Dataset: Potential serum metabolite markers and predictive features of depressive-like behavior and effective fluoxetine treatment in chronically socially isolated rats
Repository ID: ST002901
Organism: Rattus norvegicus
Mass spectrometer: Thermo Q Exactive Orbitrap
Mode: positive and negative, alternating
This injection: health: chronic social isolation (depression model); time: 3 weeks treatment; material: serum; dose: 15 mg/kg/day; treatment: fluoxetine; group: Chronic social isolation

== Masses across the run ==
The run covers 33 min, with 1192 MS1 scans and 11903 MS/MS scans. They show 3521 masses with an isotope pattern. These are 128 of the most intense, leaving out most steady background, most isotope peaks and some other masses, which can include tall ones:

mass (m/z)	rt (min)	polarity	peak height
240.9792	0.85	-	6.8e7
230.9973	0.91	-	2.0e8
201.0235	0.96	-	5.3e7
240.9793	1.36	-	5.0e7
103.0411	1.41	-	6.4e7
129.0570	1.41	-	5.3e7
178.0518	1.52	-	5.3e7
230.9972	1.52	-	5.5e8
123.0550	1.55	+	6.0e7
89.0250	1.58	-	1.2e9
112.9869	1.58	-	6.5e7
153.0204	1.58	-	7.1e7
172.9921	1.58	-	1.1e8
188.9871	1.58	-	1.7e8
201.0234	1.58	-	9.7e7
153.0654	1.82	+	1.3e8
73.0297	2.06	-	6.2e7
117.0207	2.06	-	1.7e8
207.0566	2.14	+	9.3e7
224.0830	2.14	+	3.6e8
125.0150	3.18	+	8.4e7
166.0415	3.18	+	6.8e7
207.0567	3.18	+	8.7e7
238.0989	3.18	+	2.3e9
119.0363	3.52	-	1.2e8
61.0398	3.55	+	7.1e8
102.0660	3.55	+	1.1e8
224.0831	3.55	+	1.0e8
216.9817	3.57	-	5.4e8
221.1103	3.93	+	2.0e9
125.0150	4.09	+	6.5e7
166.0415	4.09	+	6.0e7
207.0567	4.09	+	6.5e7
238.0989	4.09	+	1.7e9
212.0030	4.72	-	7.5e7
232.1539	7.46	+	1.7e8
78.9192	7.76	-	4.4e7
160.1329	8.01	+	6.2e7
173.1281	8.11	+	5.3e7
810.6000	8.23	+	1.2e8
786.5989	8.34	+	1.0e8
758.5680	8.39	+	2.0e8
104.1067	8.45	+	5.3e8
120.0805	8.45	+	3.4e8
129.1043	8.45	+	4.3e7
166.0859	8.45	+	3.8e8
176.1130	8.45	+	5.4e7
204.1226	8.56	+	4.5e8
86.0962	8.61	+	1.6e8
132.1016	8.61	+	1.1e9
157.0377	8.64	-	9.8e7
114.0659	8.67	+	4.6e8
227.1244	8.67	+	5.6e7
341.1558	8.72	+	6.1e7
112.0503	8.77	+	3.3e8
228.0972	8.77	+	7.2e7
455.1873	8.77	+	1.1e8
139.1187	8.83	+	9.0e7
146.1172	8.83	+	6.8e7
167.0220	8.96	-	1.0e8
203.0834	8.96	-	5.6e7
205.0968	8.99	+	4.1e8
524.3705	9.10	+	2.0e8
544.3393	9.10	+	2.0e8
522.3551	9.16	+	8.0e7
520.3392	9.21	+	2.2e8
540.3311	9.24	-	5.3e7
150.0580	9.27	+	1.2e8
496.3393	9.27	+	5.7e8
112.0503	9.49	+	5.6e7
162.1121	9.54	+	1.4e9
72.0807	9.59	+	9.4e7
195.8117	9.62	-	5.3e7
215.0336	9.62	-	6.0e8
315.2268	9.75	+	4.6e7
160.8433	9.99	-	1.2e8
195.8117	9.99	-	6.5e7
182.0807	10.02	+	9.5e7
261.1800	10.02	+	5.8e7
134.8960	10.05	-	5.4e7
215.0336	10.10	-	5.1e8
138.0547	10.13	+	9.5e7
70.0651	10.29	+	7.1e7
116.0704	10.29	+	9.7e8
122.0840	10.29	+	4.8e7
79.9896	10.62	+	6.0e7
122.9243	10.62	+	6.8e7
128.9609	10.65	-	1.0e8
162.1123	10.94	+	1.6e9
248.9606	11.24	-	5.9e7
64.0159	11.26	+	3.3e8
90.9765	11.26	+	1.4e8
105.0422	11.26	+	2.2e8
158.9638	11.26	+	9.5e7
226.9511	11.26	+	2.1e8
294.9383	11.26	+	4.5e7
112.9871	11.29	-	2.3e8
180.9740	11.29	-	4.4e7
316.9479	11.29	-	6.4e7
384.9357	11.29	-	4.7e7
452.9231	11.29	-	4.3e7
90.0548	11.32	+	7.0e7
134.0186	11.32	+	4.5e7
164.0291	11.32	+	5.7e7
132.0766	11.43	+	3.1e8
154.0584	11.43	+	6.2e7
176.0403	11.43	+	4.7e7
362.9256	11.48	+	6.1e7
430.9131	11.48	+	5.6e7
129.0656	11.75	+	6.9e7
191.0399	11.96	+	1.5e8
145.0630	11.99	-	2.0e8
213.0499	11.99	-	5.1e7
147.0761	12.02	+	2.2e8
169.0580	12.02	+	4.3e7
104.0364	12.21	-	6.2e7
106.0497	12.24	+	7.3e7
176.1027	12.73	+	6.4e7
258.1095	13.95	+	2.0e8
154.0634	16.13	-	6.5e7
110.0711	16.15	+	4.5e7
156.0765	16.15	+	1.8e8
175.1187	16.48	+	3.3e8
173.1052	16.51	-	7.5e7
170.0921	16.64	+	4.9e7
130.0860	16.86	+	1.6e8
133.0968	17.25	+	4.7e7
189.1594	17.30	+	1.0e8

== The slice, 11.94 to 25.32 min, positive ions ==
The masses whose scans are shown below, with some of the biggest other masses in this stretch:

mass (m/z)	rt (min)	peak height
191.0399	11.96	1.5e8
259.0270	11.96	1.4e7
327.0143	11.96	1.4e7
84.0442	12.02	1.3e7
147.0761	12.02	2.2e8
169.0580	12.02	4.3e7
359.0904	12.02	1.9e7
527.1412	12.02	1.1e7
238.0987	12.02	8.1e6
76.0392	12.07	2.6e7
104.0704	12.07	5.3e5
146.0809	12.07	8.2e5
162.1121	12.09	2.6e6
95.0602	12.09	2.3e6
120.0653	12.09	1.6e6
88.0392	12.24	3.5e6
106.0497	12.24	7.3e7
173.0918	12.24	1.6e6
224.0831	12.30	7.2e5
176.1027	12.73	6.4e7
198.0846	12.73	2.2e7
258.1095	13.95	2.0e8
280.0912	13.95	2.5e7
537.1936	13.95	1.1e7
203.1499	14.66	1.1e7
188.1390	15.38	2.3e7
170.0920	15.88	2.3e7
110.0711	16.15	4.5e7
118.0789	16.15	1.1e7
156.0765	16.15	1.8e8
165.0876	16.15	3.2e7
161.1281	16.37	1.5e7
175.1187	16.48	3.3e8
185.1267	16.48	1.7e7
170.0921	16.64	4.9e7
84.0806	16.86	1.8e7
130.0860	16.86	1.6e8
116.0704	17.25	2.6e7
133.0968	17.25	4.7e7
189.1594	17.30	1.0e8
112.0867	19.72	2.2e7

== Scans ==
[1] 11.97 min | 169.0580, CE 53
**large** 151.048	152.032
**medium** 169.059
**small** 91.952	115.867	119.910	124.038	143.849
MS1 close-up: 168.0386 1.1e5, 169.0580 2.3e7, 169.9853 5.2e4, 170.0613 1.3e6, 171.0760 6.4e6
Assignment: Glutamine, NC(=O)CCC(N)C(=O)O; C5H10N2O3, [M+Na]+. No standard was run. Estimated probability 0.94. Class: Carboxylic acids and derivatives.
Peak assignments:
  151.048: C5H8N2NaO2+
  152.032: C5H7NNaO3+
  169.059: precursor
Candidates for C5H10N2O3 [M+Na]+, with the chance of each:
  Glutamine, NC(=O)CCC(N)C(=O)O 94%
  none of these 6%

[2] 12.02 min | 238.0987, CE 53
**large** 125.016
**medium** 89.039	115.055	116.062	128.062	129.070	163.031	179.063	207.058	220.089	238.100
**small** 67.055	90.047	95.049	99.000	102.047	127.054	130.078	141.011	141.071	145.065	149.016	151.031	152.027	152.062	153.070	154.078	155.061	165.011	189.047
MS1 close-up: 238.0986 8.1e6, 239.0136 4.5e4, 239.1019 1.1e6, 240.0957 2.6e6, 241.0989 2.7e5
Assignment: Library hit: Ketamine; C13H16ClNO; [M+H]+; c1cccc(C2(NC)CCCCC2=O)c1Cl.
Peak assignments:
  67.055: C5H7+
  89.039: C7H5+
  99.000: C5H4Cl+
  115.055: C9H7+
  125.016: C7H6Cl+ chlorobenzyl
  128.062: C10H8+•
  129.070: C10H9+
  141.011: C7H6ClO+
  141.071: C11H9+
  149.016: C9H6Cl+
  151.031: C9H8Cl+
  152.027: C8H7ClN+
  163.031: C10H8Cl+
  165.011: C9H6ClO+
  238.100: precursor

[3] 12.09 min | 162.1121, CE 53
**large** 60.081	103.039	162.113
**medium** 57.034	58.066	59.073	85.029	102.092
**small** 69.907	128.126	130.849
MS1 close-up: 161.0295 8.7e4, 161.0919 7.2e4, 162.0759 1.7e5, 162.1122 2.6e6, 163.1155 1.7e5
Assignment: Composition C7H16NO3+; not identified further. Estimated probability 1.00. Class: Organonitrogen compounds.
Peak assignments:
  57.034: C3H5O+
  58.066: C3H8N+
  60.081: C3H10N+
  85.029: C4H5O2+
  102.092: C5H12NO+
  103.039: C4H7O3+
  162.113: precursor

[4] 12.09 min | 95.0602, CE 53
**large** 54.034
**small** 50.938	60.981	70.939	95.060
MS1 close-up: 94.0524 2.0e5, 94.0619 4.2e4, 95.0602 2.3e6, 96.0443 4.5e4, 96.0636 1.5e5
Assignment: Composition C5H7N2+; not identified further. Estimated probability 0.99.
Peak assignments:
  54.034: C3H4N+
  95.060: precursor

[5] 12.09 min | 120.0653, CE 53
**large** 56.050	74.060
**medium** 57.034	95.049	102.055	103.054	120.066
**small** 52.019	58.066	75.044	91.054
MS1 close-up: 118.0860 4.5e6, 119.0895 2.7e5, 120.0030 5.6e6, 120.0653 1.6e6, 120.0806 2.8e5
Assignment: C4H10NO3+; most likely C4H9NO3 as [M+H]+. No structure assigned. Estimated probability 0.99.
Peak assignments:
  56.050: C3H6N+
  57.034: C3H5O+
  58.066: C3H8N+
  74.060: C3H8NO+
  75.044: C3H7O2+
  102.055: C4H8NO2+
  120.066: precursor
Candidates for C4H9NO3 [M+H]+, with the chance of each:
  threonine, CC(O)C(N)C(=O)O 16%
  none of these 84%

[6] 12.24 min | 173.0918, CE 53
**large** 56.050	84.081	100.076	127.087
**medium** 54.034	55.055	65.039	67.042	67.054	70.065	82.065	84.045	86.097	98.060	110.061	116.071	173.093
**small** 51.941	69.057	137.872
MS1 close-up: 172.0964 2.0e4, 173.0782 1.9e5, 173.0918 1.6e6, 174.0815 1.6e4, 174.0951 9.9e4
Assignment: Composition C7H13N2O3+; not identified further. Estimated probability 1.00.
Peak assignments:
  54.034: C3H4N+
  55.055: C4H7+
  56.050: C3H6N+
  65.039: C5H5+
  67.054: C5H7+
  70.065: C4H8N+
  82.065: C5H8N+
  84.045: C4H6NO+
  84.081: C5H10N+
  86.097: C5H12N+
  98.060: C5H8NO+
  100.076: C5H10NO+
  110.061: C6H8NO+
  116.071: C5H10NO2+
  127.087: C6H11N2O+
  173.093: precursor

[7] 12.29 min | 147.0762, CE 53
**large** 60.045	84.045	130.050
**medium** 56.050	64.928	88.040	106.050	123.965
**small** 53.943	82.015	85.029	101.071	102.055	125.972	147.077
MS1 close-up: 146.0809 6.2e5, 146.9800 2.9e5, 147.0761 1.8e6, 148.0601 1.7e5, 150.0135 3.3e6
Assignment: This mass peaks at the same time as that of scan 1, and together they fit one molecule, C5H10N2O3, as [M+Na]+ there and [M+H]+ here. The ion is then C5H11N2O3+.
Peak assignments:
  56.050: C3H6N+
  60.045: C2H6NO+
  84.045: C4H6NO+
  88.040: C3H6NO2+
  106.050: C3H8NO3+
  130.050: C5H8NO3+
  147.077: precursor

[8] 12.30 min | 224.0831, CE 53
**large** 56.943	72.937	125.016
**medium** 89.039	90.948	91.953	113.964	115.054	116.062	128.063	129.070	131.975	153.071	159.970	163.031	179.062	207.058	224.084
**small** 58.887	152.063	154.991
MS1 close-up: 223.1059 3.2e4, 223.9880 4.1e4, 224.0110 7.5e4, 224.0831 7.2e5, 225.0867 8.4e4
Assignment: Composition C12H15ClNO+; not identified further. Estimated probability 1.00. Class: Benzene and substituted derivatives.
Peak assignments:
  89.039: C7H5+
  115.054: C9H7+
  116.062: C9H8+•
  125.016: C7H6Cl+
  129.070: C10H9+
  163.031: C10H8Cl+
  179.062: C11H12Cl+
  207.058: C12H12ClO+
  224.084: precursor

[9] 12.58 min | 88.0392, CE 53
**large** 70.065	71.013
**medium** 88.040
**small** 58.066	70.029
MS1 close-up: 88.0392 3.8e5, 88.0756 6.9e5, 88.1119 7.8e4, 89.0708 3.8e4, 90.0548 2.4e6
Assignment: Composition C3H6NO2+; not identified further. Estimated probability 1.00.
Peak assignments:
  70.029: C3H4NO+
  71.013: C3H3O2+
  88.040: precursor

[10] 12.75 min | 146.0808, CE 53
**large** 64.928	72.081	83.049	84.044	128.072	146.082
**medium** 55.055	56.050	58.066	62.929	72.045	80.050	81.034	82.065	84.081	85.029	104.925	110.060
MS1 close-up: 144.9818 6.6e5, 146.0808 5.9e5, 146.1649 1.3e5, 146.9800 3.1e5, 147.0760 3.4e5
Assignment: Composition C6H12NO3+; not identified further. Estimated probability 0.97.
Peak assignments:
  55.055: C4H7+
  56.050: C3H6N+
  58.066: C3H8N+
  72.045: C3H6NO+
  72.081: C4H10N+
  80.050: C5H6N+
  81.034: C5H5O+
  82.065: C5H8N+
  83.049: C5H7O+
  84.044: C4H6NO+
  84.081: C5H10N+
  85.029: C4H5O2+
  110.060: C6H8NO+
  128.072: C6H10NO2+
  146.082: precursor
Candidates for C6H11NO3 [M+H]+, with the chance of each:
  6-aminocyclohex-4-ene-1,2,3-triol, NC1C=CC(O)C(O)C1O 10%
  4-amino-6,8-dioxabicyclo[3.2.1]octan-2-ol, NC1CC(O)C2COC1O2 3%
  2-(aminomethyl)-3,4-dihydro-2H-pyran-3,4-diol, NCC1OC=CC(O)C1O 3%
  none of these 84%

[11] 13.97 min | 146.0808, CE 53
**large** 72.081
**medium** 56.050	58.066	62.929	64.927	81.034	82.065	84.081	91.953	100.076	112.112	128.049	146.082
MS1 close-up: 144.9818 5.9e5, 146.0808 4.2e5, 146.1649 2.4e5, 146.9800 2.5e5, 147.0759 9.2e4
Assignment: Composition C6H12NO3+; not identified further. Estimated probability 0.99.
Peak assignments:
  56.050: C3H6N+
  58.066: C3H8N+
  72.081: C4H10N+
  81.034: C5H5O+
  82.065: C5H8N+
  84.081: C5H10N+
  100.076: C5H10NO+
  146.082: precursor

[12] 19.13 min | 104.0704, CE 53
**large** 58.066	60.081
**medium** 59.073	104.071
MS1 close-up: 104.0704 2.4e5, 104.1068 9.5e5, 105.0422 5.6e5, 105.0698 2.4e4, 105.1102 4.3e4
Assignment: C4H10NO2+; most likely C4H9NO2 as [M+H]+. No structure assigned. Estimated probability 0.74. The spectrum may be mixed.
Peak assignments:
  58.066: C3H8N+
  60.081: C3H10N+
  104.071: precursor

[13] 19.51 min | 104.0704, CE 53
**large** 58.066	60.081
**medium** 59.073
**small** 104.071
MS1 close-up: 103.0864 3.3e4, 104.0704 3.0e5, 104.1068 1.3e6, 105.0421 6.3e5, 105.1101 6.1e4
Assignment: C4H10NO2+; most likely C4H9NO2 as [M+H]+. No structure assigned. Estimated probability 0.74. The spectrum may be mixed.
Peak assignments:
  58.066: C3H8N+
  60.081: C3H10N+
  104.071: precursor

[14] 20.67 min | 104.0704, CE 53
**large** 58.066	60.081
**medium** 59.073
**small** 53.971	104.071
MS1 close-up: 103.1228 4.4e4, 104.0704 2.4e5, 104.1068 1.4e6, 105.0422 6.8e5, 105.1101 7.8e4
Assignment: C4H10NO2+; most likely C4H9NO2 as [M+H]+. No structure assigned. Estimated probability 0.74. The spectrum may be mixed.
Peak assignments:
  58.066: C3H8N+
  60.081: C3H10N+
  104.071: precursor

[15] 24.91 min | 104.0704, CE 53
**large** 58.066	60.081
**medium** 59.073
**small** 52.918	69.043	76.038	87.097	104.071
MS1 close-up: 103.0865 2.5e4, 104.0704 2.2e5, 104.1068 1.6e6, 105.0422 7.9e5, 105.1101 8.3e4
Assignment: C4H10NO2+; most likely C4H9NO2 as [M+H]+. No structure assigned. Estimated probability 0.74. The spectrum may be mixed.
Peak assignments:
  58.066: C3H8N+
  60.081: C3H10N+
  104.071: precursor

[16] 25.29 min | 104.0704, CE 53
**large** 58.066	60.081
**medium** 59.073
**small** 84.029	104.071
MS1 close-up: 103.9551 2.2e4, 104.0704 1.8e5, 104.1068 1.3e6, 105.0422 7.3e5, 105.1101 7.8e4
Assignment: C4H10NO2+; most likely C4H9NO2 as [M+H]+. No structure assigned. Estimated probability 0.74. The spectrum may be mixed.
Peak assignments:
  58.066: C3H8N+
  60.081: C3H10N+
  104.071: precursor

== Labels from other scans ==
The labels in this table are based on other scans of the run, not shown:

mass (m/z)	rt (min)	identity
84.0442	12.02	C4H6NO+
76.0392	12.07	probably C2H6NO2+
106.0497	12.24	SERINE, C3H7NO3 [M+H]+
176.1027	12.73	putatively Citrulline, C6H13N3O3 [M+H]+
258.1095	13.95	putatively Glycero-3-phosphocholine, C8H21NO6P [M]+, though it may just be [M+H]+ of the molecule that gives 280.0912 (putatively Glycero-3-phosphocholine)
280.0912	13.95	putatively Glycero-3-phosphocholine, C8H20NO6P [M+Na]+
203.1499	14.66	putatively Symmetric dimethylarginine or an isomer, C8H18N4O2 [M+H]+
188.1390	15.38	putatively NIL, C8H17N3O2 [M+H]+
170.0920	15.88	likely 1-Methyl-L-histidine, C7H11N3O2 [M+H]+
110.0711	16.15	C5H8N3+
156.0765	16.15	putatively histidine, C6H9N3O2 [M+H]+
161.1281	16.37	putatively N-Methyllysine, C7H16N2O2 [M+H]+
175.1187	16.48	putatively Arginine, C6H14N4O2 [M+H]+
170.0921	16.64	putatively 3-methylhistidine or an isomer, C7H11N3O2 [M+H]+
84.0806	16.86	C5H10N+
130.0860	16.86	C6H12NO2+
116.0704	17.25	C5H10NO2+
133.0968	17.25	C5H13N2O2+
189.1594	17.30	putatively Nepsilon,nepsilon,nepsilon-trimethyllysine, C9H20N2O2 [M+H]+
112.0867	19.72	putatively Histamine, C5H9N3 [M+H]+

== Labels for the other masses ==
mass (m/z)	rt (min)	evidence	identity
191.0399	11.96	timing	probably [M+2Na-H]+ of the molecule that gives 169.0580 (Glutamine)
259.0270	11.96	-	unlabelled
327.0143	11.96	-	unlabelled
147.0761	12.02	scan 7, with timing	probably [M+H]+ of the molecule that gives 169.0580 (Glutamine)
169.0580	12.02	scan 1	Glutamine, C5H10N2O3 [M+Na]+
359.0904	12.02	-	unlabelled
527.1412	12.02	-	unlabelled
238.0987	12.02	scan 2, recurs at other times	putatively Ketamine, C13H16ClNO [M+H]+ (perhaps background, or a peak's tail)
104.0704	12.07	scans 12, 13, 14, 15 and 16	probably C4H9NO2 [M+H]+ (the spectrum may be mixed)
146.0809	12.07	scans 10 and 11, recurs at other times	C6H12NO3+ (perhaps background, or a peak's tail)
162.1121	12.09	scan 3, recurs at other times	C7H16NO3+ (perhaps background, or a peak's tail)
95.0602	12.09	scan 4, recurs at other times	C5H7N2+ (perhaps background, or a peak's tail)
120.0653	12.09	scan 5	probably C4H9NO3 [M+H]+
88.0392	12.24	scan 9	C3H6NO2+
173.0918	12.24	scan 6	C7H13N2O3+
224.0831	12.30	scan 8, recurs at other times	C12H15ClNO+ (perhaps background, or a peak's tail)
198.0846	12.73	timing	probably [M+Na]+ of the molecule that gives 176.1027 (putatively Citrulline)
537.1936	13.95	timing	probably [2M+Na]+ of the molecule that gives 280.0912 (putatively Glycero-3-phosphocholine)
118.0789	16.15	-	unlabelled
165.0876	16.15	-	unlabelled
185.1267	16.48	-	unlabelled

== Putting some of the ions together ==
- At 12.02 min, 3 masses probably come from one molecule, Glutamine (C5H10N2O3): 169.0580 [M+Na]+, 147.0761 [M+H]+ and 191.0399 [M+2Na-H]+.
- At 12.73 min, 2 masses probably come from one molecule, putatively Citrulline (C6H13N3O3): 176.1027 [M+H]+ and 198.0846 [M+Na]+.
- At 13.95 min, 2 masses probably come from one molecule, putatively Glycero-3-phosphocholine (C8H20NO6P): 280.0912 [M+Na]+ and 537.1936 [2M+Na]+.